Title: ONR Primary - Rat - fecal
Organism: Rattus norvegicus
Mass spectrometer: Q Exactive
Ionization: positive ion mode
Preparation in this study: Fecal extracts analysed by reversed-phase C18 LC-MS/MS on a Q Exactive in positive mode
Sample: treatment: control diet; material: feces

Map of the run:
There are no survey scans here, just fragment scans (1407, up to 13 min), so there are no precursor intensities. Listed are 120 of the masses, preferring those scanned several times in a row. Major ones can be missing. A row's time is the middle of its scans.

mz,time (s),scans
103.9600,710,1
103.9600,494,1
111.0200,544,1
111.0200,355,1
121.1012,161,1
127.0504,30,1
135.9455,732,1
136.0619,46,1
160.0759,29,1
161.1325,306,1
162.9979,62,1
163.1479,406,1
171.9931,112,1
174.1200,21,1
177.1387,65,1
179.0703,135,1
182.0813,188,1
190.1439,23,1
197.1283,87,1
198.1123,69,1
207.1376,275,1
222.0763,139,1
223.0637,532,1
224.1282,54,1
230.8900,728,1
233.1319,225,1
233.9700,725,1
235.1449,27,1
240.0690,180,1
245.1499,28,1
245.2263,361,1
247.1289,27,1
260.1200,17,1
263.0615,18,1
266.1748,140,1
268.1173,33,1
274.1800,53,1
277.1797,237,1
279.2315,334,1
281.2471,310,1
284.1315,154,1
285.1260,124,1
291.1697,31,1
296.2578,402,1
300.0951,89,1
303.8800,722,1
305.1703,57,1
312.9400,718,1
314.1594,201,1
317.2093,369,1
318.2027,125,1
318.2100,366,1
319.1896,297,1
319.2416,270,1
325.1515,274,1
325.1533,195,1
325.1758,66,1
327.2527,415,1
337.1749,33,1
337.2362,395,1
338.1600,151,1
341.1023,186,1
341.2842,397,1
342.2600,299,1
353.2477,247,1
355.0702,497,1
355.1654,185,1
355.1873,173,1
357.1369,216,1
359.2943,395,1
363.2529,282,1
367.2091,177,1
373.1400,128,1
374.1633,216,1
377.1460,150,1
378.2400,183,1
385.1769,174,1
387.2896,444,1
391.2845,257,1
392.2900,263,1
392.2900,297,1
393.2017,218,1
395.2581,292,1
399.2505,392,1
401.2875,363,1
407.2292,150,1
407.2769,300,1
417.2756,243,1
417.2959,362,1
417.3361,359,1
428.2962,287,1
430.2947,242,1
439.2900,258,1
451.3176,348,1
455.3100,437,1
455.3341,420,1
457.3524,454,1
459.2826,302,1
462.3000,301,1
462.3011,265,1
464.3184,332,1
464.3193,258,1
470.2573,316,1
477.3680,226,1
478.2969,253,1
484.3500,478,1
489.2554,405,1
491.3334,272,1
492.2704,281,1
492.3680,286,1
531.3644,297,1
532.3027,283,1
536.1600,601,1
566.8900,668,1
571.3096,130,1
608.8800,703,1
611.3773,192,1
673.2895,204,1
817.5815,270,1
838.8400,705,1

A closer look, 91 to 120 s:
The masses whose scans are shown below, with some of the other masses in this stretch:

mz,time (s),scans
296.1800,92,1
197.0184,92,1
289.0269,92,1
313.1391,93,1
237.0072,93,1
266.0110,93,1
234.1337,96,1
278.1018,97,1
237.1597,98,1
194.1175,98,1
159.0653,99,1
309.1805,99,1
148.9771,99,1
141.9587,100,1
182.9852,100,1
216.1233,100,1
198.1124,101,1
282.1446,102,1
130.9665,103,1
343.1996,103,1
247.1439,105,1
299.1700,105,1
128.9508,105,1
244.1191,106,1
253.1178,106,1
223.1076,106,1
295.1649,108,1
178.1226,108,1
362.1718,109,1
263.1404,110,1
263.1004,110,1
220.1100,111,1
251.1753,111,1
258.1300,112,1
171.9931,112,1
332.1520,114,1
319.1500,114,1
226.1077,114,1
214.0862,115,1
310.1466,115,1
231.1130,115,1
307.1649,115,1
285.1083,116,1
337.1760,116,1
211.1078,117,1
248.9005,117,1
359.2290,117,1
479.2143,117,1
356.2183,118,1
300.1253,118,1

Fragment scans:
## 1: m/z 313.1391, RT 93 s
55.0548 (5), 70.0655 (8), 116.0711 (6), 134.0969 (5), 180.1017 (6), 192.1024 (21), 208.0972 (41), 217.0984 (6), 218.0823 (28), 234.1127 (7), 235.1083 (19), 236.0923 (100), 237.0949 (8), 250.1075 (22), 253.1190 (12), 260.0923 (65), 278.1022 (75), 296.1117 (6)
Likely formula C14H20N2O6 ([M+H]+, ion C14H21N2O6+). Confidence 0.84.
Peaks:
  55.0548: C4H7+
  70.0655: C4H8N+
  116.0711: C5H10NO2+
  134.0969: C9H12N+
  180.1017: C10H14NO2+
  192.1024: C11H14NO2+
  208.0972: C11H14NO3+
  217.0984: C12H13N2O2+
  218.0823: C12H12NO3+
  234.1127: C13H16NO3+ (CH5NO3 lost)
  235.1083: C12H15N2O3+ (C2H6O3 lost)
  236.0923: C12H14NO4+ (C2H7NO2 lost)
  250.1075: C13H16NO4+ (CH5NO2 lost)
  253.1190: C12H17N2O4+ (C2H4O2 lost)
  260.0923: C14H14NO4+ (2 H2O + NH3 lost)
  278.1022: C14H16NO5+ (H2O + NH3 lost)
  296.1117: C14H18NO6+ (NH3 lost)

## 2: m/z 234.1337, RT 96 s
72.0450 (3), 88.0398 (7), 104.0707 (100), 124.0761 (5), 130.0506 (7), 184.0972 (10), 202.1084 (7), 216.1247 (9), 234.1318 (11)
[M+H]+ of C10H19NO5; best candidate, uncertain: Methyl pantothenate, COC(=O)CCNC(=O)C(O)C(C)(C)CO. Confidence 0.64.
Peaks:
  88.0398: C3H6NO2+
  104.0707: C4H10NO2+
  124.0761: C7H10NO+
  130.0506: C5H8NO3+
  184.0972: C9H14NO3+
  202.1084: C9H16NO4+ (CH4O lost)
  216.1247: C10H18NO4+ (H2O lost)
  234.1318: precursor
Chance of each structure for C10H19NO5 [M+H]+:
  Methyl pantothenate, COC(=O)CCNC(=O)C(O)C(C)(C)CO 0.64
  none of these 0.36

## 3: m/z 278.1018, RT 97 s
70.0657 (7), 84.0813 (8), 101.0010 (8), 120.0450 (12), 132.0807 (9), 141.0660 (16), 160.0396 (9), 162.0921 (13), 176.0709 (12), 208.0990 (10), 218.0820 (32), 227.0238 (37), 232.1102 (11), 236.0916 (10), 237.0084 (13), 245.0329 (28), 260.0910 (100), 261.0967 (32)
Ion formula probably C14H16NO5+. Confidence 0.55.
Peaks:
  70.0657: C4H8N+
  84.0813: C5H10N+
  120.0450: C7H6NO+
  132.0807: C9H10N+
  160.0396: C9H6NO2+
  162.0921: C10H12NO+
  176.0709: C10H10NO2+
  218.0820: C12H12NO3+ (C2H4O2 lost)
  236.0916: C12H14NO4+ (C2H2O lost)
  260.0910: C14H14NO4+ (H2O lost)

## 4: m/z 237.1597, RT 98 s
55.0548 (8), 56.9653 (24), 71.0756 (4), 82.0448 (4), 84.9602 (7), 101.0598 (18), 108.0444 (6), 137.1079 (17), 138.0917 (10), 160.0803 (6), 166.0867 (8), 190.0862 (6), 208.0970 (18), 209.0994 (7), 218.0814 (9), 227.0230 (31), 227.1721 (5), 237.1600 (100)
Composition C13H21N2O2+; not identified further. This scan alone may not settle the call.

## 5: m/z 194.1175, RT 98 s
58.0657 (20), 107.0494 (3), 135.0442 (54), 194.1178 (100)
[M]+ of C11H16NO2; a weak lead is (4-carboxyphenyl)methyl-trimethylazanium, C[N+](C)(C)Cc1ccc(C(=O)O)cc1 or something close to it. Confidence 0.52.
Peaks:
  58.0657: C3H8N+
  107.0494: C7H7O+ (C4H9NO lost)
  135.0442: C8H7O2+ (C3H9N lost)
  194.1178: precursor
Chance of each structure for C11H16NO2 [M]+:
  (4-carboxyphenyl)methyl-trimethylazanium, C[N+](C)(C)Cc1ccc(C(=O)O)cc1 0.48
  (3-carboxyphenyl)methyl-trimethylazanium, C[N+](C)(C)Cc1cccc(C(=O)O)c1 0.06
  none of these 0.46

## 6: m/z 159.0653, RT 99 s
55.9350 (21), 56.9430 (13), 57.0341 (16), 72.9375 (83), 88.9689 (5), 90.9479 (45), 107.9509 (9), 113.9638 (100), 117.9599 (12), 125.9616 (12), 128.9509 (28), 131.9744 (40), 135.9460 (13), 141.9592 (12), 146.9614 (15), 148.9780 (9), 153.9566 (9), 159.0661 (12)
Ion formula probably C7H11O4+. The call may need more than this one scan. Much of the strong signal is not assigned to this ion.

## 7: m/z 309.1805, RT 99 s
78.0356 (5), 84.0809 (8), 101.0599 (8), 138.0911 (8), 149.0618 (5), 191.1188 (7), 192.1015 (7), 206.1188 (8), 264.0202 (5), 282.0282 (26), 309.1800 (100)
Ion formula probably C16H25N2O4+. The call may need more than this one scan. Confidence 0.73.
Peaks:
  84.0809: C5H10N+
  101.0599: C5H9O2+
  138.0911: C8H12NO+
  191.1188: C11H15N2O+
  192.1015: C11H14NO2+
  206.1188: C12H16NO2+
  309.1800: precursor
Chance of each structure for C16H24N2O4 [M+H]+:
  CC(=O)NC(C(=O)NC(CO)Cc1ccc(O)cc1)C(C)C (in silico) 0.12
  none of these 0.88

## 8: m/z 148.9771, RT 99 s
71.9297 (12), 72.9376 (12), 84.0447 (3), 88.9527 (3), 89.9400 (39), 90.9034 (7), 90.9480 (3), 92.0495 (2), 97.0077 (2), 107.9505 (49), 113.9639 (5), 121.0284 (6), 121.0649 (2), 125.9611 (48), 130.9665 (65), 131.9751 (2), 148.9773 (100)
Reads as inorganic or metal-containing ion. Confidence 0.80.

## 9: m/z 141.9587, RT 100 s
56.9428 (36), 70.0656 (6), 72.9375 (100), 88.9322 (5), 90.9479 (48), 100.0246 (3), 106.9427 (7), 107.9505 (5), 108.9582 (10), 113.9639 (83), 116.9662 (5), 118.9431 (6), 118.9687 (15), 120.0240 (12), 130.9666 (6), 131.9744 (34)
Reads as inorganic or metal-containing ion. Confidence 0.80.

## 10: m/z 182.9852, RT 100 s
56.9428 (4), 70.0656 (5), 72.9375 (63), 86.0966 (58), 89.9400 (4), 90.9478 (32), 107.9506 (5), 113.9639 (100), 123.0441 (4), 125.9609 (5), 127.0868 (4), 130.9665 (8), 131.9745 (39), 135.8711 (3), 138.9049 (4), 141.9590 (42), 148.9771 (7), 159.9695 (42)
Reads as inorganic or metal-containing ion. Confidence 0.80.

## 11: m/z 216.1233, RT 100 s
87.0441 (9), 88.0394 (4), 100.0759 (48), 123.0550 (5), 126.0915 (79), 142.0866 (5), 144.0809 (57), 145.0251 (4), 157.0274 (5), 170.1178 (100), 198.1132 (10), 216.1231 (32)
Likely formula C10H17NO4 ([M+H]+, ion C10H18NO4+). Confidence 0.84.
Peaks:
  87.0441: C4H7O2+
  88.0394: C3H6NO2+
  100.0759: C5H10NO+
  126.0915: C7H12NO+ (C3H6O3 lost)
  142.0866: C7H12NO2+ (C3H6O2 lost)
  144.0809: C10H10N+
  170.1178: C9H16NO2+ (CH2O2 lost)
  198.1132: C10H16NO3+ (H2O lost)
  216.1231: precursor
Chance of each structure for C10H17NO4 [M+H]+:
  CC(C)C(C(=O)O)N1CCCC1C(=O)O 0.39
  3-methyl-2-(4-oxopentanoylamino)butanoic acid, CC(=O)CCC(=O)NC(C(=O)O)C(C)C 0.06
  CCCC(=O)NC(CCC(C)=O)C(=O)O (in silico) 0.03
  none of these 0.52

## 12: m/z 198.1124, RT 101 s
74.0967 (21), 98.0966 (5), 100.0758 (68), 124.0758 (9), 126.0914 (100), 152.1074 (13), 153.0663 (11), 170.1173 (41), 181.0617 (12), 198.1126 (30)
Elutes with scan 11, and together they fit one molecule, C10H17NO4, as [M+H]+ there and [M+H-H2O]+ here. So this ion is probably C10H16NO3+.
Peaks:
  74.0967: C4H12N+
  98.0966: C6H12N+
  100.0758: C5H10NO+ (C5H6O2 lost)
  124.0758: C7H10NO+ (C3H6O2 lost)
  126.0914: C7H12NO+ (C3H4O2 lost)
  152.1074: C9H14NO+ (CH2O2 lost)
  170.1173: C9H16NO2+ (CO lost)
  198.1126: precursor

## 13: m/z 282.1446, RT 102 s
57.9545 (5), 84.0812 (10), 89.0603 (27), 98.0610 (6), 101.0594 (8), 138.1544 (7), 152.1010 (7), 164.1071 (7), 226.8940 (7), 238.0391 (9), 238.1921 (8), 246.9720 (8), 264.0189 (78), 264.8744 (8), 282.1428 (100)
By mass alone: 98.0610 C5H8NO+, 89.0603 C4H9O2+, 84.0812 C5H10N+.

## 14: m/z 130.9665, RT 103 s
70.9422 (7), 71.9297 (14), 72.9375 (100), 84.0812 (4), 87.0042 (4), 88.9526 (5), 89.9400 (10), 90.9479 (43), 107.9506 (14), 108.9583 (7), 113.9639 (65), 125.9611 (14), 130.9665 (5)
Reads as inorganic or metal-containing ion. Confidence 0.80.

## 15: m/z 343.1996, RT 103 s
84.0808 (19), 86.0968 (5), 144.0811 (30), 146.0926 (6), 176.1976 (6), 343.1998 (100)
Ranked ion formulas (unconfirmed): C20H27N2O3+, score 0.09. By mass alone: 144.0811 C10H10N+, 86.0968 C5H12N+, 84.0808 C5H10N+.

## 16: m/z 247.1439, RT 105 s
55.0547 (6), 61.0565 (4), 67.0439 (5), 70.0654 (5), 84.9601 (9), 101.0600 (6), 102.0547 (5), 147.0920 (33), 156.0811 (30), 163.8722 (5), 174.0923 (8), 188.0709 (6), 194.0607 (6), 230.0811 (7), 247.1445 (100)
Ion formula probably C14H19N2O2+. Confidence 0.55.
Peaks:
  55.0547: C4H7+
  70.0654: C4H8N+
  101.0600: C5H9O2+
  102.0547: C4H8NO2+
  147.0920: C9H11N2+
  156.0811: C11H10N+ (C3H9NO2 lost)
  174.0923: C11H12NO+ (C3H7NO lost)
  188.0709: C11H10NO2+ (C3H9N lost)
  247.1445: precursor

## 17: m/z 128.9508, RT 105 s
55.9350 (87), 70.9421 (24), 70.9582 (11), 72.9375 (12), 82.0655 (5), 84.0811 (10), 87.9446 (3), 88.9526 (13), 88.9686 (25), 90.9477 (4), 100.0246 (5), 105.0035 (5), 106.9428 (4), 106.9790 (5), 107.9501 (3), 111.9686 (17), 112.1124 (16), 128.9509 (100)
Reads as inorganic or metal-containing ion. Confidence 0.80.

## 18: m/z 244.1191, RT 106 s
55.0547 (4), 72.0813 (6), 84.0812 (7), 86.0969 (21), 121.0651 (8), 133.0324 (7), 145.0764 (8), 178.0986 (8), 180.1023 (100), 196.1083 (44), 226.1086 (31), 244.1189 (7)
Likely formula C11H17NO5 ([M+H]+, ion C11H18NO5+). Confidence 0.76.
Peaks:
  72.0813: C4H10N+
  84.0812: C5H10N+
  86.0969: C5H12N+
  121.0651: C8H9O+
  180.1023: C10H14NO2+ (CH2O2 + H2O lost)
  226.1086: C11H16NO4+ (H2O lost)
  244.1189: precursor

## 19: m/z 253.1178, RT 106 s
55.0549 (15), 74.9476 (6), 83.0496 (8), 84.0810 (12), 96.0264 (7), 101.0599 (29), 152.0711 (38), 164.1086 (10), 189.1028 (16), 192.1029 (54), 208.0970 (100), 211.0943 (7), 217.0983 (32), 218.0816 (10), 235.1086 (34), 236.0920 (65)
Composition C12H17N2O4+; not identified further. Confidence 0.93.
Peaks:
  55.0549: C4H7+
  83.0496: C5H7O+
  84.0810: C5H10N+
  101.0599: C5H9O2+
  152.0711: C8H10NO2+
  189.1028: C11H13N2O+ (CH2O2 + H2O lost)
  192.1029: C11H14NO2+ (CH3NO2 lost)
  208.0970: C11H14NO3+ (CH3NO lost)
  217.0983: C12H13N2O2+ (2 H2O lost)
  218.0816: C12H12NO3+ (H2O + NH3 lost)
  235.1086: C12H15N2O3+ (H2O lost)
  236.0920: C12H14NO4+ (NH3 lost)

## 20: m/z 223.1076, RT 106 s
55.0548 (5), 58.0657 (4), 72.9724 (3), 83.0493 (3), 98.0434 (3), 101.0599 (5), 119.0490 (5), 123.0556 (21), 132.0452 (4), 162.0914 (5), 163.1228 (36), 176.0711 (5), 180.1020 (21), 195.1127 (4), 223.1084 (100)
[M]+ of C11H15N2O3, probably 5-(3-carbamoylpyridin-1-ium-1-yl)pentanoic acid, NC(=O)c1ccc[n+](CCCCC(=O)O)c1. Confidence 0.71.
Peaks:
  55.0548: C4H7+
  58.0657: C3H8N+
  83.0493: C5H7O+
  101.0599: C5H9O2+ (*CCCCC(=O)O)
  119.0490: C8H7O+
  123.0556: C6H7N2O+
  132.0452: C8H6NO+ (C3H9NO2 lost)
  162.0914: C10H12NO+ (CH3NO2 lost)
  176.0711: C10H10NO2+ (CH5NO lost)
  180.1020: C10H14NO2+ (HNCO lost)
  195.1127: C10H15N2O2+ (CO lost)
  223.1084: precursor
Chance of each structure for C11H15N2O3 [M]+:
  5-(3-carbamoylpyridin-1-ium-1-yl)pentanoic acid, NC(=O)c1ccc[n+](CCCCC(=O)O)c1 0.71
  none of these 0.29

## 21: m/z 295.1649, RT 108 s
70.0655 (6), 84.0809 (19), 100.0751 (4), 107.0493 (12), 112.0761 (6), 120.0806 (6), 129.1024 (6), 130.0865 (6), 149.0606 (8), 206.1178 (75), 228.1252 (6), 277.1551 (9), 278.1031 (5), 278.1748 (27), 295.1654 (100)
Ion formula probably C15H23N2O4+. Confidence 0.55.
Peaks:
  70.0655: C4H8N+
  84.0809: C5H10N+
  100.0751: C5H10NO+
  107.0493: C7H7O+
  112.0761: C6H10NO+
  120.0806: C8H10N+
  129.1024: C6H13N2O+
  130.0865: C6H12NO2+
  149.0606: C9H9O2+
  206.1178: C12H16NO2+ (C3H7NO2 lost)
  277.1551: C15H21N2O3+ (H2O lost)
  295.1654: precursor

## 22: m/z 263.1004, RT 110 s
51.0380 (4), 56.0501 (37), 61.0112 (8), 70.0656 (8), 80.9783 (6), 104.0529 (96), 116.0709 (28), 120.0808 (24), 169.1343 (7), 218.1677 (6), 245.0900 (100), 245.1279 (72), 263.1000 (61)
Precursor loses H2O to 245.0900. By mass alone: 120.0808 C8H10N+, 116.0709 C5H10NO2+, 70.0656 C4H8N+, 56.0501 C3H6N+.

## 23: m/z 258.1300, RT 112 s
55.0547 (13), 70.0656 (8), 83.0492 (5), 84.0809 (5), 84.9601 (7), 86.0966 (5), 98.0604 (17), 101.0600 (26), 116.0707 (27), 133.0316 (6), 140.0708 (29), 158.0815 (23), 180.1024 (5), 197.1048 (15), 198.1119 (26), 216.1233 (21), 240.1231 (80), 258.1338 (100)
By mass alone: 116.0707 C5H10NO2+, 86.0966 C5H12N+, 84.0809 C5H10N+, 70.0656 C4H8N+, 55.0547 C4H7+.

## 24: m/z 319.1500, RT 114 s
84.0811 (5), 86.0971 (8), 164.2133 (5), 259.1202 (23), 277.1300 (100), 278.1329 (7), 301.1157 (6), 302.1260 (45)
Ion formula probably C14H19N6O3+. Confidence 0.77.
Peaks:
  84.0811: C5H10N+
  86.0971: C5H12N+
  259.1202: C13H15N4O2+ (CH4N2O lost)
  277.1300: C13H17N4O3+ (CH2N2 lost)
  302.1260: C14H16N5O3+ (NH3 lost)

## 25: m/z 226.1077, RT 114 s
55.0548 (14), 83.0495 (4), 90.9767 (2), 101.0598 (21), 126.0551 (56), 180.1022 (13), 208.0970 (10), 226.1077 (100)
Likely formula C11H15NO4 ([M+H]+, ion C11H16NO4+). Confidence 0.93.
Peaks:
  55.0548: C4H7+
  83.0495: C5H7O+
  101.0598: C5H9O2+
  126.0551: C6H8NO2+
  180.1022: C10H14NO2+ (CH2O2 lost)
  208.0970: C11H14NO3+ (H2O lost)
  226.1077: precursor
Chance of each structure for C11H15NO4 [M+H]+:
  5-(3-hydroxy-2-methyl-4-oxo-1-pyridinyl)pentanoic acid, Cc1c(O)c(=O)ccn1CCCCC(=O)O 0.17
  Cc1cc(O)cc(=O)n1CCCCC(=O)O (in silico) 0.06
  none of these 0.77

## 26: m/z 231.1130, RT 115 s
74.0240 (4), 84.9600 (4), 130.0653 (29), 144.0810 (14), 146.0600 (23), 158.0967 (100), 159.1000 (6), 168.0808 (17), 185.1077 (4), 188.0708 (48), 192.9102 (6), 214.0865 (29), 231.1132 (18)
C13H14N2O2, seen as [M+H]+. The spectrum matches Tetrahydroharman-3-carboxylic acid, CC1NC(C(=O)O)Cc2c1[nH]c1ccccc21 (MSI level 2).
Peaks:
  74.0240: C2H4NO2+
  130.0653: C9H8N+ indolylmethyl (quinolinium)
  144.0810: C10H10N+ (C3H5NO2 lost)
  146.0600: C9H8NO+ (C4H7NO lost)
  158.0967: C11H12N+ (C2H3NO2 lost)
  168.0808: C12H10N+ (CH5NO2 lost)
  185.1077: C12H13N2+ (CH2O2 lost)
  188.0708: C11H10NO2+ (C2H5N lost)
  214.0865: C13H12NO2+ (NH3 lost)
  231.1132: precursor

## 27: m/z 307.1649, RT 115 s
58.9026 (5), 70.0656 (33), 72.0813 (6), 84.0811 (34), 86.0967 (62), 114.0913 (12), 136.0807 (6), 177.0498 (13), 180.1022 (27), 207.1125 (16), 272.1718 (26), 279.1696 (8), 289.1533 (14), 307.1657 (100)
Ion formula probably C16H23N2O4+. Confidence 0.55.
Peaks:
  70.0656: C4H8N+
  72.0813: C4H10N+
  84.0811: C5H10N+
  86.0967: C5H12N+
  114.0913: C6H12NO+
  180.1022: C10H14NO2+
  207.1125: C11H15N2O2+
  279.1696: C15H23N2O3+ (CO lost)
  307.1657: precursor

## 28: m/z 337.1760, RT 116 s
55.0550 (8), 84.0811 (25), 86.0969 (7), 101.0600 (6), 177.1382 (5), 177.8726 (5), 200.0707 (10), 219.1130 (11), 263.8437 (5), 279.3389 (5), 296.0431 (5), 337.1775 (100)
Ranked ion formulas (unconfirmed): C17H25N2O5+, score 0.26. By mass alone: 101.0600 C5H9O2+, 86.0969 C5H12N+, 84.0811 C5H10N+, 55.0550 C4H7+.

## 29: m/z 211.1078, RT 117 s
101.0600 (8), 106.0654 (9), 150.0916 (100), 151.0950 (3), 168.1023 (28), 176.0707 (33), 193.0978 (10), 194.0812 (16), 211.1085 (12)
Likely formula C10H14N2O3 ([M+H]+, ion C10H15N2O3+). Confidence 0.97.
Peaks:
  101.0600: C5H9O2+
  106.0654: C7H8N+
  150.0916: C9H12NO+ (CH3NO2 lost)
  168.1023: C9H14NO2+ (HNCO lost)
  176.0707: C10H10NO2+ (H2O + NH3 lost)
  193.0978: C10H13N2O2+ (H2O lost)
  194.0812: C10H12NO3+ (NH3 lost)
  211.1085: precursor
Chance of each structure for C10H14N2O3 [M+H]+:
  NC(=O)c1ccn(CCCCC(=O)O)c1 (in silico) 0.10
  none of these 0.90

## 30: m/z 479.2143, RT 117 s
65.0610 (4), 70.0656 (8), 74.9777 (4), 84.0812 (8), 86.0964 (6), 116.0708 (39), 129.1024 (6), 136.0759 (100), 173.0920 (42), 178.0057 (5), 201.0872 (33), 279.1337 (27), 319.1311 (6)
Likely formula C22H30N4O8 ([M+H]+, ion C22H31N4O8+). Confidence 0.99.
Peaks:
  70.0656: C4H8N+
  84.0812: C5H10N+
  86.0964: C5H12N+
  116.0708: C5H10NO2+
  129.1024: C6H13N2O+
  136.0759: C8H10NO+
  173.0920: C7H13N2O3+
  201.0872: C8H13N2O4+
  279.1337: C14H19N2O4+
  319.1311: C16H19N2O5+

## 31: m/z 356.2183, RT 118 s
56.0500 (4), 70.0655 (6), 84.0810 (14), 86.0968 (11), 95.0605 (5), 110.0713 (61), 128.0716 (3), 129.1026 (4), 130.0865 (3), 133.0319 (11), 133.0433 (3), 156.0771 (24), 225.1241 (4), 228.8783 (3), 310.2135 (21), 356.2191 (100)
Likely formula C17H29N3O5 ([M+H]+, ion C17H30N3O5+). Confidence 0.83. Likely class: Carboxylic acids and derivatives.
Peaks:
  56.0500: C3H6N+
  70.0655: C4H8N+
  84.0810: C5H10N+
  86.0968: C5H12N+
  95.0605: C5H7N2+
  110.0713: C5H8N3+
  128.0716: C6H10NO2+
  129.1026: C6H13N2O+
  130.0865: C6H12NO2+
  156.0771: C6H10N3O2+
  225.1241: C11H17N2O3+
  310.2135: C16H28N3O3+ (CH2O2 lost)
  356.2191: precursor

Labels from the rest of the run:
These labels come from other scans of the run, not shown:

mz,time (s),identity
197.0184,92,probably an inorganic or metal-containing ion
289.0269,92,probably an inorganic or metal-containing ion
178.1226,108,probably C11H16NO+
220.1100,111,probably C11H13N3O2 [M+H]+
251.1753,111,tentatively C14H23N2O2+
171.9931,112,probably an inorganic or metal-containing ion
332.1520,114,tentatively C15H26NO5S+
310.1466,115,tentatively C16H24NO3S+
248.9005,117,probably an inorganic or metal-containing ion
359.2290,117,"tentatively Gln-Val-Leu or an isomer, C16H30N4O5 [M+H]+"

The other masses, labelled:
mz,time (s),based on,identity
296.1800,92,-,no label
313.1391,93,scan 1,probably C14H20N2O6 [M+H]+
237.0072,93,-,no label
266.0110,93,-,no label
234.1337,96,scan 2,"tentatively Methyl pantothenate, C10H19NO5 [M+H]+"
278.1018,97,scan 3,tentatively C14H16NO5+
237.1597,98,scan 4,probably C13H21N2O2+
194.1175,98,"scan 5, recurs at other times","tentatively (4-carboxyphenyl)methyl-trimethylazanium or an isomer, C11H16NO2 [M]+, usually a lab contaminant (perhaps background, or a peak's tail)"
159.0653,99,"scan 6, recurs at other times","tentatively C7H11O4+ (the spectrum may be mixed) (perhaps background, or a peak's tail)"
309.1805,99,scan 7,tentatively C16H25N2O4+
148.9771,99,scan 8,probably an inorganic or metal-containing ion
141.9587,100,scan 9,probably an inorganic or metal-containing ion
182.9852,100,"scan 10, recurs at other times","probably an inorganic or metal-containing ion (perhaps background, or a peak's tail)"
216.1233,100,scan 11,probably C10H17NO4 [M+H]+
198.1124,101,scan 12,C10H16NO3+
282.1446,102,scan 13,no label
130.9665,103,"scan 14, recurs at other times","probably an inorganic or metal-containing ion (perhaps background, or a peak's tail)"
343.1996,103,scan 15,no label
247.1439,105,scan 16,tentatively C14H19N2O2+
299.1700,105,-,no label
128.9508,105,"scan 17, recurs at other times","probably an inorganic or metal-containing ion (perhaps background, or a peak's tail)"
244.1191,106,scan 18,probably C11H17NO5 [M+H]+
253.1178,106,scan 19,C12H17N2O4+
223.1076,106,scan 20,"likely 5-(3-carbamoylpyridin-1-ium-1-yl)pentanoic acid, C11H15N2O3 [M]+"
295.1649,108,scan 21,tentatively C15H23N2O4+
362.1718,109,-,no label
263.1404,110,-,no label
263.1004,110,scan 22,no label
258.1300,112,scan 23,no label
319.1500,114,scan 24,tentatively C14H19N6O3+
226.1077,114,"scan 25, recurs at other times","probably C11H15NO4 [M+H]+ (perhaps background, or a peak's tail)"
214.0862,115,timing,probably [M+H-NH3]+ of the molecule that gives 231.1130 (putatively Tetrahydroharman-3-carboxylic acid)
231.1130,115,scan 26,"putatively Tetrahydroharman-3-carboxylic acid, C13H14N2O2 [M+H]+"
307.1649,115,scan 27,tentatively C16H23N2O4+
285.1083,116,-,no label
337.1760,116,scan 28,no label
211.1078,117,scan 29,probably C10H14N2O3 [M+H]+
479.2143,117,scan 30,probably C22H30N4O8 [M+H]+
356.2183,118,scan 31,probably C17H29N3O5 [M+H]+
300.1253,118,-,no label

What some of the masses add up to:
- At 115 s, 2 masses probably come from one molecule, putatively Tetrahydroharman-3-carboxylic acid (C13H14N2O2): 231.1130 [M+H]+ and 214.0862 [M+H-NH3]+.